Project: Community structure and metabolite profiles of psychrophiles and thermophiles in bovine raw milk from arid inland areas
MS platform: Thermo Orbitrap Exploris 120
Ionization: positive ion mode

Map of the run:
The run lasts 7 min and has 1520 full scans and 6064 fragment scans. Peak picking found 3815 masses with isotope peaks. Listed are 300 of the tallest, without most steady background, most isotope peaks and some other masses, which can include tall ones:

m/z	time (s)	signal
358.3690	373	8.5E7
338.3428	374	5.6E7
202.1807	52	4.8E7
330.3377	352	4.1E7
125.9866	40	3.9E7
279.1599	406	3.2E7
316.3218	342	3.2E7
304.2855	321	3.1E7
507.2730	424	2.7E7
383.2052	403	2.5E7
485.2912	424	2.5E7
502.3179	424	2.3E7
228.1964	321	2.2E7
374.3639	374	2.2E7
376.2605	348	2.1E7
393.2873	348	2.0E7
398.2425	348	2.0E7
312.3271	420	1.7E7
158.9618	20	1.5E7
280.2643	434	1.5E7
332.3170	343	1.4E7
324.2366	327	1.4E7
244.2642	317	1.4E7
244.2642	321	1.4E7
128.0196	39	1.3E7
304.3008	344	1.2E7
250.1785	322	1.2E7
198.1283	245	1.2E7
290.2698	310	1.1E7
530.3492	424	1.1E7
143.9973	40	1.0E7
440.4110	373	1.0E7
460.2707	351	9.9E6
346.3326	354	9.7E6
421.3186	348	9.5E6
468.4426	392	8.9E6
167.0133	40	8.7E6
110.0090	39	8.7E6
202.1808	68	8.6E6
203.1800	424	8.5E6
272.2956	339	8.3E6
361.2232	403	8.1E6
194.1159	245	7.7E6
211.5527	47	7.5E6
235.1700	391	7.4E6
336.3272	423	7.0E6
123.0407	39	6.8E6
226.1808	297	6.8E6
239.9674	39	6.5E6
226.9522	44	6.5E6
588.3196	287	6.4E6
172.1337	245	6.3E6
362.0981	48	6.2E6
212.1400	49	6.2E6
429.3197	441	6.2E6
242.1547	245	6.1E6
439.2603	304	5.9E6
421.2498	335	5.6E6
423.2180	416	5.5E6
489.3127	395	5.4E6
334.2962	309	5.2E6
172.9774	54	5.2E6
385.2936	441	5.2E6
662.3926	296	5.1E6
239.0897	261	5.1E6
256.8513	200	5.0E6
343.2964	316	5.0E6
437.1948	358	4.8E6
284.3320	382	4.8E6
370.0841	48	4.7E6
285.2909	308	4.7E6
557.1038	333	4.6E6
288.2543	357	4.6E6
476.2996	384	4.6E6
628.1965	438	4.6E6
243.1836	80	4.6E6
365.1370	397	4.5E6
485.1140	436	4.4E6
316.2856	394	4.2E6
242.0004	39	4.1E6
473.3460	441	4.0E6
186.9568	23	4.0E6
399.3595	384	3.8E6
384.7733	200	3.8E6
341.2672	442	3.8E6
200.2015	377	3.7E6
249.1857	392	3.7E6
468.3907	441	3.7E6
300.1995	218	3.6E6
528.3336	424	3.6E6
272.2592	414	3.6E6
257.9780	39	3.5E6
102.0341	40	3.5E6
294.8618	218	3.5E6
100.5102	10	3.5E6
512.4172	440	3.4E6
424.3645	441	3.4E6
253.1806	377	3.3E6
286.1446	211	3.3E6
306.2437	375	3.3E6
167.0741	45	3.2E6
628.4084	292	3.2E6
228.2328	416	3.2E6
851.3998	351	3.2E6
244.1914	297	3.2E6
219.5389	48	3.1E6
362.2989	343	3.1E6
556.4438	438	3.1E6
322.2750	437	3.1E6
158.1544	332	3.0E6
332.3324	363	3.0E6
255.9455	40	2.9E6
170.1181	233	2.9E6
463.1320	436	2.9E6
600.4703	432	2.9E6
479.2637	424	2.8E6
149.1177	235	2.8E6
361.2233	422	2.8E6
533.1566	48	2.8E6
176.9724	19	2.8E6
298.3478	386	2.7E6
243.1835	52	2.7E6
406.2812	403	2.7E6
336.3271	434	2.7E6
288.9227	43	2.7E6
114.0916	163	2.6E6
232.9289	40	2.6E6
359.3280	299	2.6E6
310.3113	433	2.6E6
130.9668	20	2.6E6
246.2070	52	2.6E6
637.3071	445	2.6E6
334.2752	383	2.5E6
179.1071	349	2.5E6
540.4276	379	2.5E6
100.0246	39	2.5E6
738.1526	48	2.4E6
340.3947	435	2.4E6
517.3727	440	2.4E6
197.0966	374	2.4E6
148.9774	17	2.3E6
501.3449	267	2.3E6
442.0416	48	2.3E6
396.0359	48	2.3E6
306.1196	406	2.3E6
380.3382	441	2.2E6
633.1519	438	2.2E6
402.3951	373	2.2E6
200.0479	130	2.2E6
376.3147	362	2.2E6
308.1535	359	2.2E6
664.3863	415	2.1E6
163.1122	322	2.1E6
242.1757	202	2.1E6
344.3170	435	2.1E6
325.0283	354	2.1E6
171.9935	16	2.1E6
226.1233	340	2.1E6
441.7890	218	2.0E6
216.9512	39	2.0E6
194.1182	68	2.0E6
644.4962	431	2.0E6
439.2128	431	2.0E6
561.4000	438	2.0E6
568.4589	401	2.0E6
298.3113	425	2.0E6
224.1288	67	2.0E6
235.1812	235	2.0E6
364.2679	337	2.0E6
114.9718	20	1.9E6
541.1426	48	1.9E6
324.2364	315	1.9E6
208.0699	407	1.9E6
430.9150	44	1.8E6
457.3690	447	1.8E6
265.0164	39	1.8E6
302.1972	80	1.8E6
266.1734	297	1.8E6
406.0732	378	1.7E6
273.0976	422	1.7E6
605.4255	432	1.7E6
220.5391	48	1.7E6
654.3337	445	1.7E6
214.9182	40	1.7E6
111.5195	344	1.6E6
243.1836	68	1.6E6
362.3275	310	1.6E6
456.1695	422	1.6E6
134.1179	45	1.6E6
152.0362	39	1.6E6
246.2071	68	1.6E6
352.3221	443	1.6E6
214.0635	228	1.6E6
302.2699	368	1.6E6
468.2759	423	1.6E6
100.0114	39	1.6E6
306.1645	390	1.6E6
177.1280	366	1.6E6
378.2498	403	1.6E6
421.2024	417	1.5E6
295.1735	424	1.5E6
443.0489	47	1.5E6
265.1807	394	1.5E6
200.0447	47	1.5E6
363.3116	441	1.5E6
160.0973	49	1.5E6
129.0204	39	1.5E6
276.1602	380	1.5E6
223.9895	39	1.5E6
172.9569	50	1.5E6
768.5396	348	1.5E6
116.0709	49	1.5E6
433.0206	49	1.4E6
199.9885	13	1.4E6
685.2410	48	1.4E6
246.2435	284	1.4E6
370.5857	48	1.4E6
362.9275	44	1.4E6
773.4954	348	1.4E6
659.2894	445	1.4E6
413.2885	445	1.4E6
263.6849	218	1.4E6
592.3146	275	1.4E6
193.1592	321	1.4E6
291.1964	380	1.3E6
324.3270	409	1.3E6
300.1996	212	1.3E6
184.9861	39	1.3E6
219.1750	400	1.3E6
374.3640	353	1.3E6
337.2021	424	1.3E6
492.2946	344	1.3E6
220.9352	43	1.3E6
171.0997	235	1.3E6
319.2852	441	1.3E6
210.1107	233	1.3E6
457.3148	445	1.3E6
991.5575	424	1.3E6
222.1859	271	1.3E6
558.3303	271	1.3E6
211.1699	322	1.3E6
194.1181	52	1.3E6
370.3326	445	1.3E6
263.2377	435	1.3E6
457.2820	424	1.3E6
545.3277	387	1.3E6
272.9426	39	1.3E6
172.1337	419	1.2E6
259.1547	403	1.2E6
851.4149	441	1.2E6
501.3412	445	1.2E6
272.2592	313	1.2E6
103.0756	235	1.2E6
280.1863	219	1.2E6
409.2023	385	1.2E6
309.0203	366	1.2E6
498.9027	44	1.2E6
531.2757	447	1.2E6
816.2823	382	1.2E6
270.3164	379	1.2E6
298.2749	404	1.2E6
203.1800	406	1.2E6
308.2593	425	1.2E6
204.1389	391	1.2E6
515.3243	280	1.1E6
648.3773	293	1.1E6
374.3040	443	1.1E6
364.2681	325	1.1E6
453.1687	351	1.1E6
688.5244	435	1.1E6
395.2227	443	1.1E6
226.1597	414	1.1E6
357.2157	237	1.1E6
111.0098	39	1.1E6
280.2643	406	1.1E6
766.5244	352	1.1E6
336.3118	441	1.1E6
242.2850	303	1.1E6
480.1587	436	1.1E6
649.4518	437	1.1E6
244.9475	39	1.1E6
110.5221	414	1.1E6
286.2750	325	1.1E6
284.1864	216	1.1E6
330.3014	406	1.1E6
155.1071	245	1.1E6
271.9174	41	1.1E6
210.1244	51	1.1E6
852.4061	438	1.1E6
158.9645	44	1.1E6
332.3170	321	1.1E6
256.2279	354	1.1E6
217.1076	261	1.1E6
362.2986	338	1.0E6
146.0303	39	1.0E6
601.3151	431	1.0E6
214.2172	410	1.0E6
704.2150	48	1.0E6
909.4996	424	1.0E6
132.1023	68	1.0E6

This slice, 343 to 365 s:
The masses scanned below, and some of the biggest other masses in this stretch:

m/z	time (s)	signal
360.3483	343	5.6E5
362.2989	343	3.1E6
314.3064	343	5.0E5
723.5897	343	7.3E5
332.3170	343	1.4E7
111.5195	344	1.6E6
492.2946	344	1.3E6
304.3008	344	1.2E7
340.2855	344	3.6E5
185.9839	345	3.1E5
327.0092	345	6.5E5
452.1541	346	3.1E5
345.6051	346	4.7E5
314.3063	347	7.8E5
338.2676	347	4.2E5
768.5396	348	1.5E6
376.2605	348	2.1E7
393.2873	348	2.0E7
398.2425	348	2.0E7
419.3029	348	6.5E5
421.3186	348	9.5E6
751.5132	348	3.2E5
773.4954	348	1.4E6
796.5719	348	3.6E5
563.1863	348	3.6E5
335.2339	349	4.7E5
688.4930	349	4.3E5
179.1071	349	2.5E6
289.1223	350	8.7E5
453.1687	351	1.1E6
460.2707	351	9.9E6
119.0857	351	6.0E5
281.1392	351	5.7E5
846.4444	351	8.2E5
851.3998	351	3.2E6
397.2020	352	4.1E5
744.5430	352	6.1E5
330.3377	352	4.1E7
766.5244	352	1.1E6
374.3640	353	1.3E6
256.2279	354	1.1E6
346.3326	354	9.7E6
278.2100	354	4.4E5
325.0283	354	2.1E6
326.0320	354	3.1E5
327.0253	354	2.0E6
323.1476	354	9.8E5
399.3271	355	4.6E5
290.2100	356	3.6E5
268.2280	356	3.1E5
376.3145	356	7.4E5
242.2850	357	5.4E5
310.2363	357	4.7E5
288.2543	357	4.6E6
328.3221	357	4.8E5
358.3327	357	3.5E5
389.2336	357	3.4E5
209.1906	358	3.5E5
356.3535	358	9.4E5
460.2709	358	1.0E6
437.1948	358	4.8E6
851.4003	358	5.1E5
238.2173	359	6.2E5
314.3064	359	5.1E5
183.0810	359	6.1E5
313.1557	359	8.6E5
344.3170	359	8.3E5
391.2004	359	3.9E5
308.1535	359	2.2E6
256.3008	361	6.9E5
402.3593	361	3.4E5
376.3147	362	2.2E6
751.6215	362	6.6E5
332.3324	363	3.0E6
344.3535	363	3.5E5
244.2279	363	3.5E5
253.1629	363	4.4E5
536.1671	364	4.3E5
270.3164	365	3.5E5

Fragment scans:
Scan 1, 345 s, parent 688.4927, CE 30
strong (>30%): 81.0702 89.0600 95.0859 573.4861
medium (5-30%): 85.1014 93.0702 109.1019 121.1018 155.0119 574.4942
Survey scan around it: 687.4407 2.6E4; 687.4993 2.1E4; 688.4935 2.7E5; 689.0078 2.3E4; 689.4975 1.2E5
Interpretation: Composition C37H71NO8P+; not identified further. Class: Glycerophospholipids.
Peaks: m/z 81.0702 C6H9+ | m/z 85.1014 C6H13+ | m/z 93.0702 C7H9+ | m/z 95.0859 C7H11+ | m/z 109.1019 C8H13+ | m/z 121.1018 C9H13+

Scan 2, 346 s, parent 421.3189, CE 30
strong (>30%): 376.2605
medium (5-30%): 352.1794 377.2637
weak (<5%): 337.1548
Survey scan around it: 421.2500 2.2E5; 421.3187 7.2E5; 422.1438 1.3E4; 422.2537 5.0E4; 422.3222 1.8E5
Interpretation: Ranked ion formulas (unconfirmed): C23H41N4O3+, score 0.49. Neutral losses: C2H7N to 376.2605.

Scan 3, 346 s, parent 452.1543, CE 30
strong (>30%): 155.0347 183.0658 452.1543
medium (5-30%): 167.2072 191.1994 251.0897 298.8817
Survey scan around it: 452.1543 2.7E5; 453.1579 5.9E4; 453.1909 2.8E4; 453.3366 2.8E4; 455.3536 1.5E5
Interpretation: Ranked ion formulas (unconfirmed): C25H26NO5S+, score 0.64. The first would be C25H25NO5S as [M+H]+. Under C25H26NO5S+: assigned ions: 251.0897 C17H15S+, 183.0658 C9H11O4+, 155.0347 C7H7O4+.

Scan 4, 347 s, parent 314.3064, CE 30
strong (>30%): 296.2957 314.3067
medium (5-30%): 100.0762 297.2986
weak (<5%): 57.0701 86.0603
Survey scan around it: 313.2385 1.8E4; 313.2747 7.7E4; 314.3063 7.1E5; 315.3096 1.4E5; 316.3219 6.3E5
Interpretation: C19H40NO2+; most likely C19H39NO2 as [M+H]+. No structure assigned.
Peaks: m/z 100.0762 C5H10NO+ | m/z 296.2957 C19H38NO+ | m/z 314.3067 precursor

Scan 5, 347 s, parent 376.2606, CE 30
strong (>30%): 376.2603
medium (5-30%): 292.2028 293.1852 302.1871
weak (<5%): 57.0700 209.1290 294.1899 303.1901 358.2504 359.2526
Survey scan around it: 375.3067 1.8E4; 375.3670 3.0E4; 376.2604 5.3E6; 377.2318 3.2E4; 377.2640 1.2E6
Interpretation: [M+H]+ of C21H33N3O3, probably CC(C)(C)C(=O)Nc1cc(NC(=O)C(C)(C)C)cc(NC(=O)C(C)(C)C)c1. Class: Benzene and substituted derivatives.
Peaks: m/z 57.0700 C4H9+ (piece *C(C)(C)C) | m/z 209.1290 C11H17N2O2+ | m/z 292.2028 C16H26N3O2+ (piece *Nc1cc(NC(=O)C(C)(C)C)cc(NC(=O)C(C)(C)C)c1) | m/z 302.1871 C17H24N3O2+ | m/z 358.2504 C21H32N3O2+ | m/z 376.2603 precursor
Structure candidates for C21H33N3O3 [M+H]+, most likely first: CC(C)(C)C(=O)Nc1cc(NC(=O)C(C)(C)C)cc(NC(=O)C(C)(C)C)c1: 0.76 | other: 0.24

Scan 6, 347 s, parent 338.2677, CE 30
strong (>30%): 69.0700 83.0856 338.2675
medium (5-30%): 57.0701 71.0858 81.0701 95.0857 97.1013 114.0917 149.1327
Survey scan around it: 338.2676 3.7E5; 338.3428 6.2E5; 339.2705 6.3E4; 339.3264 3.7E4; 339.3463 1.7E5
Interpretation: Composition C18H37NNaO3+; not identified further. Another ion of the same compound would help confirm this.
Peaks: m/z 57.0701 C4H9+ | m/z 69.0700 C5H9+ | m/z 71.0858 C5H11+ | m/z 81.0701 C6H9+ | m/z 83.0856 C6H11+ | m/z 95.0857 C7H11+ | m/z 97.1013 C7H13+ | m/z 114.0917 C6H12NO+ | m/z 149.1327 C11H17+ | m/z 338.2675 precursor

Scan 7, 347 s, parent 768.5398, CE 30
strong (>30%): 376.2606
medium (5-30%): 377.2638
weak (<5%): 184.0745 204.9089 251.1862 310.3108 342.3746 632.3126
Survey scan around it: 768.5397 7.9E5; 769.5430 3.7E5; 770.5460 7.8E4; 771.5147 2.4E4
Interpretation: Comes out with scan 5, and together they fit one molecule, C21H33N3O3, as [M+H]+ there and [2M+NH4]+ here. [2M+NH4]+ of C21H33N3O3, probably CC(C)(C)C(=O)Nc1cc(NC(=O)C(C)(C)C)cc(NC(=O)C(C)(C)C)c1. Another ion of the same compound would help confirm this.
Peaks: m/z 376.2606 C21H34N3O3+

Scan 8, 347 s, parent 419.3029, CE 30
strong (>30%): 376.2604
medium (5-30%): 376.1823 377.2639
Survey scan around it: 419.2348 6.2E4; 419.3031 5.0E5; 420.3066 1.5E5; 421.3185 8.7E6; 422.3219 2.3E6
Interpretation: Best ion formula, uncertain: C23H39N4O3+. A better scan would help confirm this.
Peaks: m/z 376.2604 C21H34N3O3+

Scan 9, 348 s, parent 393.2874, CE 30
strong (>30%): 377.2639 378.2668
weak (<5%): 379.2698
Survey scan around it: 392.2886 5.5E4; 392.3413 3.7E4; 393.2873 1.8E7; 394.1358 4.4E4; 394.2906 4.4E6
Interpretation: Composition C21H37N4O3+; not identified further. Another ion of the same compound would help confirm this.

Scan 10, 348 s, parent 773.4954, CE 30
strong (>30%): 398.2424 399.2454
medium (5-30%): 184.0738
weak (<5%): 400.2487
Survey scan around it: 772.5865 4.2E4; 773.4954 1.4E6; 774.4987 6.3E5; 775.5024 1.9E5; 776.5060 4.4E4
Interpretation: Comes out with scan 5, and together they fit one molecule, C21H33N3O3, as [M+H]+ there and [2M+Na]+ here. The ion is then C42H66N6NaO6+.
Peaks: m/z 398.2424 C21H33N3NaO3+

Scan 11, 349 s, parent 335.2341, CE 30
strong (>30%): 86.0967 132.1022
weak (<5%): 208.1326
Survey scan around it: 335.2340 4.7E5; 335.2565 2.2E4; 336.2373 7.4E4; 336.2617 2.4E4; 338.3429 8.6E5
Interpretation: Best ion formula, uncertain: C19H31N2O3+.
Peaks: m/z 86.0967 C5H12N+ | m/z 132.1022 C6H14NO2+

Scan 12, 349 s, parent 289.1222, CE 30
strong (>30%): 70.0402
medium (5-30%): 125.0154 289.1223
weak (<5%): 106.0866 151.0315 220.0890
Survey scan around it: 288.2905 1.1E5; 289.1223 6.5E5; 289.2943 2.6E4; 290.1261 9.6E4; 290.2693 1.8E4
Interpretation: Myclobutanil, CCCCC(C#N)(Cn1cncn1)c1ccc(Cl)cc1; C15H17ClN4, [M+H]+. No standard was run. Class: Benzene and substituted derivatives.
Peaks: m/z 125.0154 C7H6Cl+ chlorobenzyl | m/z 220.0890 C13H15ClN+ (piece *CC(C#N)(CCCC)c1ccc(Cl)cc1) | m/z 289.1223 precursor
Structure candidates for C15H17ClN4 [M+H]+, most likely first: Myclobutanil, CCCCC(C#N)(Cn1cncn1)c1ccc(Cl)cc1: 1.00 | other: 0.00

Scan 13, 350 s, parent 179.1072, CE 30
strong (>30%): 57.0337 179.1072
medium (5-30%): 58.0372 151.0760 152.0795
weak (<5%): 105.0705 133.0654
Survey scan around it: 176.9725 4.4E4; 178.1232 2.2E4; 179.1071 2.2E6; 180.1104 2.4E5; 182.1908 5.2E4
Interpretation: Composition C11H15O2+; not identified further.
Peaks: m/z 57.0337 C3H5O+ | m/z 133.0654 C9H9O+ | m/z 151.0760 C9H11O2+ | m/z 179.1072 precursor

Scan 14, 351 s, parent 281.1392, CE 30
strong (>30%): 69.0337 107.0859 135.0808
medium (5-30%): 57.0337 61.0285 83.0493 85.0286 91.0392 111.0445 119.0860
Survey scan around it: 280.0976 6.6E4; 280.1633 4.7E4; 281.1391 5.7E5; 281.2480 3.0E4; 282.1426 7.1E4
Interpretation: Composition C15H21O5+; not identified further.
Peaks: m/z 57.0337 C3H5O+ | m/z 61.0285 C2H5O2+ | m/z 69.0337 C4H5O+ | m/z 83.0493 C5H7O+ | m/z 85.0286 C4H5O2+ | m/z 91.0392 C3H7O3+ | m/z 107.0859 C8H11+ | m/z 111.0445 C6H7O2+ | m/z 119.0860 C9H11+ | m/z 135.0808 C9H11O+
Structure candidates for C15H22O6 [M+H-H2O]+, most likely first: Cc1ccc(C2OC(CO)C(O)C(C(O)CO)O2)cc1C: 0.27 | Cc1ccc(C2OCC(O)C(C(O)C(O)CO)O2)cc1C: 0.09 | Cc1ccc(C2OCC(O)C(C(O)C(O)CO)O2)c(C)c1: 0.07 | other: 0.57

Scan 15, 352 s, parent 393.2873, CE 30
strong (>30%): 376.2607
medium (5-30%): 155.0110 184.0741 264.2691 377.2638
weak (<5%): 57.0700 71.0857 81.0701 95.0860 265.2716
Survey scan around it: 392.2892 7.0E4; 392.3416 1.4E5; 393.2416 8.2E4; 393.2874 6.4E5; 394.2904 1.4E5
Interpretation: Tentatively CC(C)(C)C(=O)Nc1cc(NC(=O)C(C)(C)C)cc(NC(=O)C(C)(C)C)c1 (C21H33N3O3, [M+NH4]+). Another ion of the same compound would help confirm this.
Peaks: m/z 57.0700 C4H9+ | m/z 264.2691 C18H34N+ | m/z 376.2607 C21H34N3O3+

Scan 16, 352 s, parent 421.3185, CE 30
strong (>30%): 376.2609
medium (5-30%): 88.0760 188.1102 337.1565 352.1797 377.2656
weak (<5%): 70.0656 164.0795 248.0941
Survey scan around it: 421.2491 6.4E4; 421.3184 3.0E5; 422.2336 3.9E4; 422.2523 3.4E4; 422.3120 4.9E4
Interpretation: Ranked ion formulas (unconfirmed): C23H41N4O3+, score 0.28. Neutral losses: C2H7N to 376.2609. By mass alone: 88.0760 C4H10NO+.

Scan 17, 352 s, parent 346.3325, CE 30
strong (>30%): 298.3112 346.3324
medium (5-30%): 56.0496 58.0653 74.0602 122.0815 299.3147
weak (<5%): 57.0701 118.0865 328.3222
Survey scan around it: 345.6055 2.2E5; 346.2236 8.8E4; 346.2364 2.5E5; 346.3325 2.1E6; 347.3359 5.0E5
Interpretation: Tentatively N,N-bis(2-hydroxyethyl)hexadecan-1-amine oxide, CCCCCCCCCCCCCCCC[N+]([O-])(CCO)CCO or a related isomer (C20H43NO3, [M+H]+). Class: Organonitrogen compounds.
Peaks: m/z 56.0496 C3H6N+ | m/z 57.0701 C4H9+ | m/z 58.0653 C3H8N+ | m/z 74.0602 C3H8NO+ | m/z 118.0865 C5H12NO2+ | m/z 122.0815 C4H12NO3+ | m/z 298.3112 C19H40NO+ | m/z 328.3222 C20H42NO2+ | m/z 346.3324 precursor

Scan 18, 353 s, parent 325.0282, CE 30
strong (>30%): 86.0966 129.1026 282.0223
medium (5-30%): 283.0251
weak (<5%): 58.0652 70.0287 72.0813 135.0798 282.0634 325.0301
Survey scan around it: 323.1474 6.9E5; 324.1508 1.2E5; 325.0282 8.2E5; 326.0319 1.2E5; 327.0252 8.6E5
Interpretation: Level 2: C12H15Cl3N2O2 | [M+H]+ | CCCN(CCOc1c(Cl)cc(Cl)cc1Cl)C(N)=O.
Peaks: m/z 58.0652 C3H8N+ | m/z 70.0287 C3H4NO+ | m/z 72.0813 C4H10N+ | m/z 86.0966 C5H12N+ | m/z 129.1026 C6H13N2O+ (piece *CCN(CCC)C(N)=O) | m/z 282.0223 C11H15Cl3NO+ | m/z 325.0301 precursor

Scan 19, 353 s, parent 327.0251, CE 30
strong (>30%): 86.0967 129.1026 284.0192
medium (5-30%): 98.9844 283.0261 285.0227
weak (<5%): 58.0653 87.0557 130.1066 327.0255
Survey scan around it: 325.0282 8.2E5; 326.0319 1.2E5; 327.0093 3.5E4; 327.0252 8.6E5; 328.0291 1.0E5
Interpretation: Composition C12H16Cl3N2O2+; not identified further. Class: Phenol ethers. The selected precursor is its M+2 isotope peak.

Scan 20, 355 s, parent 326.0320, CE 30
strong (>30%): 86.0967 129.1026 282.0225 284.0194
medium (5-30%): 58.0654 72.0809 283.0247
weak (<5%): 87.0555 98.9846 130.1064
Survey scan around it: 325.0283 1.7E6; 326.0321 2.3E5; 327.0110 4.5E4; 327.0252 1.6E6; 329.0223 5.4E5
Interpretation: Composition C12H16Cl3N2O2+; not identified further. Class: Phenol ethers. The selected precursor is its M+1 isotope peak.

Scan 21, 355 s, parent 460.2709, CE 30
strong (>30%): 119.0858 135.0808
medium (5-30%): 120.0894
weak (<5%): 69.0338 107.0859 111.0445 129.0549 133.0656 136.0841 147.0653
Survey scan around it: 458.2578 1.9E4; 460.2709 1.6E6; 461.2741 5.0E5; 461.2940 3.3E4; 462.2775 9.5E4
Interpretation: Formula only (level 4): ion C26H38NO6+; adduct uncertain.
Peaks: m/z 69.0338 C4H5O+ | m/z 119.0858 C9H11+ | m/z 129.0549 C6H9O3+ | m/z 135.0808 C9H11O+

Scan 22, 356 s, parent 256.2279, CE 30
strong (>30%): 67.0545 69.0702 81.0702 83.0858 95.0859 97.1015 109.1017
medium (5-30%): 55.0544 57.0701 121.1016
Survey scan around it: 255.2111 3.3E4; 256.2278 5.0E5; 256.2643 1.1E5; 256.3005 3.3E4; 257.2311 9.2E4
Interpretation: C15H30NO2+; most likely C15H26O2 as [M+NH4]+. No structure assigned.
Peaks: m/z 55.0544 C4H7+ | m/z 57.0701 C4H9+ | m/z 67.0545 C5H7+ | m/z 69.0702 C5H9+ | m/z 81.0702 C6H9+ | m/z 83.0858 C6H11+ | m/z 95.0859 C7H11+ | m/z 97.1015 C7H13+ | m/z 109.1017 C8H13+ | m/z 121.1016 C9H13+

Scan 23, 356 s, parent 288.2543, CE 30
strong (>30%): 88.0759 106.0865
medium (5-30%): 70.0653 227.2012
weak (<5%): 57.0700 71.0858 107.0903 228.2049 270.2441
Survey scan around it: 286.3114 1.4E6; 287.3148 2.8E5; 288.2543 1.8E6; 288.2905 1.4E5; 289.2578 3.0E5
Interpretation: C16H33NO3, seen as [M+H]+. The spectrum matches Lauryl diethanolamide, CCCCCCCCCCCC(=O)N(CCO)CCO (MSI level 2). Chain, branch and double-bond positions are not determined. Belongs to Fatty Acyls.
Peaks: m/z 57.0700 C4H9+ | m/z 70.0653 C4H8N+ | m/z 71.0858 C5H11+ | m/z 88.0759 C4H10NO+ | m/z 106.0865 C4H12NO2+ | m/z 227.2012 C14H27O2+ | m/z 270.2441 C16H32NO2+

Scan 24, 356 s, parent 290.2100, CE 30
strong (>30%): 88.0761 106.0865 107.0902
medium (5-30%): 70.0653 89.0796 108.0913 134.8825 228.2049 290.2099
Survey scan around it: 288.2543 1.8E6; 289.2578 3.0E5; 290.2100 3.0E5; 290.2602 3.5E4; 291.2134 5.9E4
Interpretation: Composition C16H29NNaO2+; not identified further. Another ion of the same compound would help confirm this.
Peaks: m/z 70.0653 C4H8N+ | m/z 88.0761 C4H10NO+ | m/z 106.0865 C4H12NO2+ | m/z 290.2099 precursor

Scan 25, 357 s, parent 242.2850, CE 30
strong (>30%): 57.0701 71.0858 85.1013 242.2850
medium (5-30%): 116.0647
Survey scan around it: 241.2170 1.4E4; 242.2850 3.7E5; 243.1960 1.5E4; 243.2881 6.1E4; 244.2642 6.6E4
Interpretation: Composition C16H36N+; not identified further. Class: Organonitrogen compounds.
Peaks: m/z 57.0701 C4H9+ | m/z 71.0858 C5H11+ | m/z 85.1013 C6H13+ | m/z 242.2850 precursor

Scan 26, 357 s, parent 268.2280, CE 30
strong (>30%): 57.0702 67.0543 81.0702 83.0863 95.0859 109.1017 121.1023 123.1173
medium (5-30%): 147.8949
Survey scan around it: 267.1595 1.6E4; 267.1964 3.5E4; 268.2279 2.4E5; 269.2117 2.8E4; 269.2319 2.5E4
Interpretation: Composition C16H30NO2+; not identified further.
Peaks: m/z 57.0702 C4H9+ | m/z 67.0543 C5H7+ | m/z 81.0702 C6H9+ | m/z 83.0863 C6H11+ | m/z 95.0859 C7H11+ | m/z 109.1017 C8H13+ | m/z 121.1023 C9H13+ | m/z 123.1173 C9H15+

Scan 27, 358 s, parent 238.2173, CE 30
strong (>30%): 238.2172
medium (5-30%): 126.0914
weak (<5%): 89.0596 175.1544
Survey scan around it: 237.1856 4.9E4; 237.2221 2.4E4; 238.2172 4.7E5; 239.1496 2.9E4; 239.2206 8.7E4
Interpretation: Composition C15H28NO+; not identified further.
Peaks: m/z 126.0914 C7H12NO+ | m/z 238.2172 precursor

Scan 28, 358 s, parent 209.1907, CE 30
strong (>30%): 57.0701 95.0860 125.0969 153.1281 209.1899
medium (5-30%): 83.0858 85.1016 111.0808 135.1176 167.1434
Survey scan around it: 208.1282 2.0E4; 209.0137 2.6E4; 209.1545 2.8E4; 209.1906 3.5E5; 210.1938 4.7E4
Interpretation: Composition C14H25O+; not identified further.
Peaks: m/z 57.0701 C4H9+ | m/z 83.0858 C6H11+ | m/z 85.1016 C6H13+ | m/z 95.0860 C7H11+ | m/z 111.0808 C7H11O+ | m/z 125.0969 C8H13O+ | m/z 135.1176 C10H15+ | m/z 153.1281 C10H17O+ | m/z 167.1434 C11H19O+ | m/z 209.1899 precursor

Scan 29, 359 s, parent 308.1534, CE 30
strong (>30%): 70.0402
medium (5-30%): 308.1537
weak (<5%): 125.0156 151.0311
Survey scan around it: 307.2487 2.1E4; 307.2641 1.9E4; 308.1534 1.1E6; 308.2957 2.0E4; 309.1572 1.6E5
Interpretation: Tebuconazole, CC(C)(C)C(O)(CCc1ccc(Cl)cc1)Cn1cncn1; C16H22ClN3O, [M+H]+. No standard was run. Class: Benzene and substituted derivatives.
Structure candidates for C16H22ClN3O [M+H]+, most likely first: Tebuconazole, CC(C)(C)C(O)(CCc1ccc(Cl)cc1)Cn1cncn1: 1.00 | other: 0.00

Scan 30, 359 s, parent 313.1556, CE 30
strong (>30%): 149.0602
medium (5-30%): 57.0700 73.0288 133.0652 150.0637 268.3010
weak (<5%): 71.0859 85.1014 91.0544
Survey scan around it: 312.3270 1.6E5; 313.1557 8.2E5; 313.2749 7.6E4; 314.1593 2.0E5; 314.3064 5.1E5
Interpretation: C18H21N2O3+; most likely C18H20N2O3 as [M+H]+. No structure assigned. Class: Benzene and substituted derivatives.
Peaks: m/z 57.0700 C4H9+ | m/z 71.0859 C5H11+ | m/z 73.0288 C3H5O2+ | m/z 133.0652 C9H9O+ | m/z 149.0602 C9H9O2+

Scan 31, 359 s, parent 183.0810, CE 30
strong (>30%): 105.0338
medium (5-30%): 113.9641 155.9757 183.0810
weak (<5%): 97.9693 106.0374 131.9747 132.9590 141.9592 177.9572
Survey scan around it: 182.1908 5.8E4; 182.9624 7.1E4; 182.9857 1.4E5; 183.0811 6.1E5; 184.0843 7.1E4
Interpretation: Benzophenone, O=C(c1ccccc1)c1ccccc1; C13H10O, [M+H]+. No standard was run. Class: Benzene and substituted derivatives.
Peaks: m/z 105.0338 C7H5O+ benzoyl | m/z 183.0810 precursor
Structure candidates for C13H10O [M+H]+, most likely first: Benzophenone, O=C(c1ccccc1)c1ccccc1: 0.94 | other: 0.06

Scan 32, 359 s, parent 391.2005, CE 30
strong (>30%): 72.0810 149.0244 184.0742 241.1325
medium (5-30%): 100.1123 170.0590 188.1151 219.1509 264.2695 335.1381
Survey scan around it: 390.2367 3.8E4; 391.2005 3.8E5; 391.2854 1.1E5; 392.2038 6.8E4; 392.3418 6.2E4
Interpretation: Tentative: Methoxyfenozide (C22H28N2O3, [M+Na]+), COc1cccc(C(=O)NN(C(=O)c2cc(C)cc(C)c2)C(C)(C)C)c1C, or a close isomer. Class: Benzenoids > Benzene and substituted derivatives.
Peaks: m/z 72.0810 C4H10N+ | m/z 149.0244 C8H5O3+ | m/z 170.0590 C9H9NNaO+ | m/z 241.1325 C13H18N2NaO+ | m/z 335.1381 C18H20N2NaO3+

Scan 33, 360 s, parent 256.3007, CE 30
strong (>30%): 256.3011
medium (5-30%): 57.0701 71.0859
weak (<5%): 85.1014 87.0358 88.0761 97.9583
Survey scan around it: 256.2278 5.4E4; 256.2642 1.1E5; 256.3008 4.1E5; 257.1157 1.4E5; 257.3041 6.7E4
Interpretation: Composition C17H38N+; not identified further. Class: Organonitrogen compounds.
Peaks: m/z 57.0701 C4H9+ | m/z 71.0859 C5H11+ | m/z 85.1014 C6H13+ | m/z 256.3011 precursor

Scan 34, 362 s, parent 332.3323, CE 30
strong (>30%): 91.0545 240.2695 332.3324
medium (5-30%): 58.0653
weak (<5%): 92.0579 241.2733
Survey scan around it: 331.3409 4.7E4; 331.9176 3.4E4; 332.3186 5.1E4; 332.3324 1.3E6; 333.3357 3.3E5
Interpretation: Composition C23H42N+; not identified further. Class: Benzene and substituted derivatives.
Peaks: m/z 58.0653 C3H8N+ | m/z 91.0545 C7H7+ | m/z 240.2695 C16H34N+ | m/z 332.3324 precursor

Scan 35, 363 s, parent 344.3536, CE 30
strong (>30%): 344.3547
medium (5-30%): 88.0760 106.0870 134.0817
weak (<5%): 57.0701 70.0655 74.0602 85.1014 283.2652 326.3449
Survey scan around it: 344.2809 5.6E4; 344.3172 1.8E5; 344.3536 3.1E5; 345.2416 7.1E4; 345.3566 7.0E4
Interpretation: Composition C21H46NO2+; not identified further.
Peaks: m/z 57.0701 C4H9+ | m/z 85.1014 C6H13+ | m/z 344.3547 precursor

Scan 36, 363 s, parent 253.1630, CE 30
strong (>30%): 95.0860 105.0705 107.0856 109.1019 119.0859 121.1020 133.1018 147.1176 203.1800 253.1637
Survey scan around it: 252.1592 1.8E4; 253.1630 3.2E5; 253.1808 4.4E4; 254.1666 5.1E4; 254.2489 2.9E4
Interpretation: Best ion formula, uncertain: C15H25OS+.
Peaks: m/z 95.0860 C7H11+ | m/z 105.0705 C8H9+ | m/z 107.0856 C8H11+ | m/z 109.1019 C8H13+ | m/z 119.0859 C9H11+ | m/z 121.1020 C9H13+ | m/z 133.1018 C10H13+ | m/z 147.1176 C11H15+ | m/z 203.1800 C15H23+ | m/z 253.1637 precursor

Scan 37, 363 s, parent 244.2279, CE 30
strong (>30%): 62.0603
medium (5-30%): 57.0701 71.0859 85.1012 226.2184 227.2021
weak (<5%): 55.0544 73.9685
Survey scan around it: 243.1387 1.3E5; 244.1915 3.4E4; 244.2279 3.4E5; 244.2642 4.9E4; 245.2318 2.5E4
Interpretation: Level 2: N-lauroylethanolamine | C14H29NO2 | [M+H]+ | CCCCCCCCCCCC(=O)NCCO Chain, branch and double-bond positions are not determined. Compound class: Organonitrogen compounds.
Peaks: m/z 55.0544 C4H7+ | m/z 57.0701 C4H9+ | m/z 62.0603 C2H8NO+ | m/z 71.0859 C5H11+ | m/z 227.2021 C14H27O2+

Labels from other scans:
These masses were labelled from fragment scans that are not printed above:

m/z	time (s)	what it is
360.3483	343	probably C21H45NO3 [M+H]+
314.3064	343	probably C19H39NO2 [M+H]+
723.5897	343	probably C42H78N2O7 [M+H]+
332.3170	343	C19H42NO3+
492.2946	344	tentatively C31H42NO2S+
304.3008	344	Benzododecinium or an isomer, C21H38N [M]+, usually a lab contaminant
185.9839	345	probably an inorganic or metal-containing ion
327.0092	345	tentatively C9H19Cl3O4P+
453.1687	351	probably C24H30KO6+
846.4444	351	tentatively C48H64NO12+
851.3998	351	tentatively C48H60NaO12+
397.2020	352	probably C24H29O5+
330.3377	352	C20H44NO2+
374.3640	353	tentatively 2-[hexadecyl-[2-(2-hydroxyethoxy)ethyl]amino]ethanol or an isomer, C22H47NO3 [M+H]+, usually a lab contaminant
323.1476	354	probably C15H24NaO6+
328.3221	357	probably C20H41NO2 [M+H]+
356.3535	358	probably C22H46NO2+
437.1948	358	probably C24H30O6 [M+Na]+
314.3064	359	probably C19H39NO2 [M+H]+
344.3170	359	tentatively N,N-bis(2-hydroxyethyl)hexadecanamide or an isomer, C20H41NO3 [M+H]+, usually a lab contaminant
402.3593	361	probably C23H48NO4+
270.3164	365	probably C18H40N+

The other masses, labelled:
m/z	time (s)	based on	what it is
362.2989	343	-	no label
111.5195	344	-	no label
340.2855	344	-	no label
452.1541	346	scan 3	no label
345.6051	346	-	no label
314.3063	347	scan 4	probably C19H39NO2 [M+H]+
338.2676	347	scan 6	probably C18H37NNaO3+
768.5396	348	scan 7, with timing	probably [2M+NH4]+ of the molecule that gives 376.2605 (C21H33N3O3), usually a lab contaminant
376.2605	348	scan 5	likely CC(C)(C)C(=O)Nc1cc(NC(=O)C(C)(C)C)cc(NC(=O)C(C)(C)C)c1, C21H33N3O3 [M+H]+, usually a lab contaminant
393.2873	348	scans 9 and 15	tentatively CC(C)(C)C(=O)Nc1cc(NC(=O)C(C)(C)C)cc(NC(=O)C(C)(C)C)c1, C21H33N3O3 [M+NH4]+, usually a lab contaminant
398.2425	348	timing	probably [M+Na]+ of the molecule that gives 376.2605 (C21H33N3O3), usually a lab contaminant
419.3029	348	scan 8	tentatively C23H39N4O3+
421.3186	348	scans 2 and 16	no label
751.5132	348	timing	probably [2M+H]+ of the molecule that gives 376.2605 (C21H33N3O3), usually a lab contaminant
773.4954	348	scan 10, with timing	probably [2M+Na]+ of the molecule that gives 376.2605 (C21H33N3O3), usually a lab contaminant
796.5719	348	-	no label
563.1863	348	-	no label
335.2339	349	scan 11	tentatively C19H31N2O3+
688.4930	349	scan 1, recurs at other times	C37H71NO8P+ (perhaps background, or a peak's tail)
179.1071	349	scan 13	C11H15O2+
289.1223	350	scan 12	Myclobutanil, C15H17ClN4 [M+H]+
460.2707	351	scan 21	C26H38NO6+
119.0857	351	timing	probably an in-source fragment of the molecule that gives 460.2707 (C26H38NO6+)
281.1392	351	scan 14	C15H21O5+
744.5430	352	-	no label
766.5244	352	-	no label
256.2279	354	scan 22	probably C15H26O2 [M+NH4]+
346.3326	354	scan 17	tentatively N,N-bis(2-hydroxyethyl)hexadecan-1-amine oxide or an isomer, C20H43NO3 [M+H]+, usually a lab contaminant
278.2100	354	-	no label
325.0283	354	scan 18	putatively CCCN(CCOc1c(Cl)cc(Cl)cc1Cl)C(N)=O, C12H15Cl3N2O2 [M+H]+
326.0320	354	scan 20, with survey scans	probably an isotope peak of 325.0283
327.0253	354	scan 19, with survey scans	probably an isotope peak of 325.0283
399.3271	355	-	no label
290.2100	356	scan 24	probably C16H29NNaO2+
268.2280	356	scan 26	C16H30NO2+
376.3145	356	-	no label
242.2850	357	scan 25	C16H36N+
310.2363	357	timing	probably [M+Na]+ of the molecule that gives 288.2543 (putatively Lauryl diethanolamide or an isomer), usually a lab contaminant
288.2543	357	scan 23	putatively Lauryl diethanolamide or an isomer, C16H33NO3 [M+H]+, usually a lab contaminant
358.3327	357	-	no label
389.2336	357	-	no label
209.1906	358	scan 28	C14H25O+
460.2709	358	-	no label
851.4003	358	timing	probably [2M+Na]+ of the molecule that gives 437.1948 (C24H30O6)
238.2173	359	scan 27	C15H28NO+
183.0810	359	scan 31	Benzophenone, C13H10O [M+H]+, usually a lab contaminant
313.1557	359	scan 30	probably C18H20N2O3 [M+H]+
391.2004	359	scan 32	tentatively Methoxyfenozide or an isomer, C22H28N2O3 [M+Na]+
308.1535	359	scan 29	Tebuconazole, C16H22ClN3O [M+H]+
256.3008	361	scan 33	C17H38N+
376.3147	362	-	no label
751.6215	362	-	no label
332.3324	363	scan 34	C23H42N+
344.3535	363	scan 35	C21H46NO2+
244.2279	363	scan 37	putatively N-lauroylethanolamine or an isomer, C14H29NO2 [M+H]+
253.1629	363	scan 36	tentatively C15H25OS+
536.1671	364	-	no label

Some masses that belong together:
- At 348 s, 5 masses probably come from one molecule, likely CC(C)(C)C(=O)Nc1cc(NC(=O)C(C)(C)C)cc(NC(=O)C(C)(C)C)c1 (C21H33N3O3), usually a lab contaminant: 376.2605 [M+H]+, 398.2425 [M+Na]+, 751.5132 [2M+H]+, 773.4954 [2M+Na]+ and 768.5396 [2M+NH4]+.
- At 357 s, 2 masses probably come from one molecule, putatively Lauryl diethanolamide or an isomer (C16H33NO3), usually a lab contaminant: 288.2543 [M+H]+ and 310.2363 [M+Na]+.
- At 358 s, 2 masses probably come from one molecule, C24H30O6: 437.1948 [M+Na]+ and 851.4003 [2M+Na]+.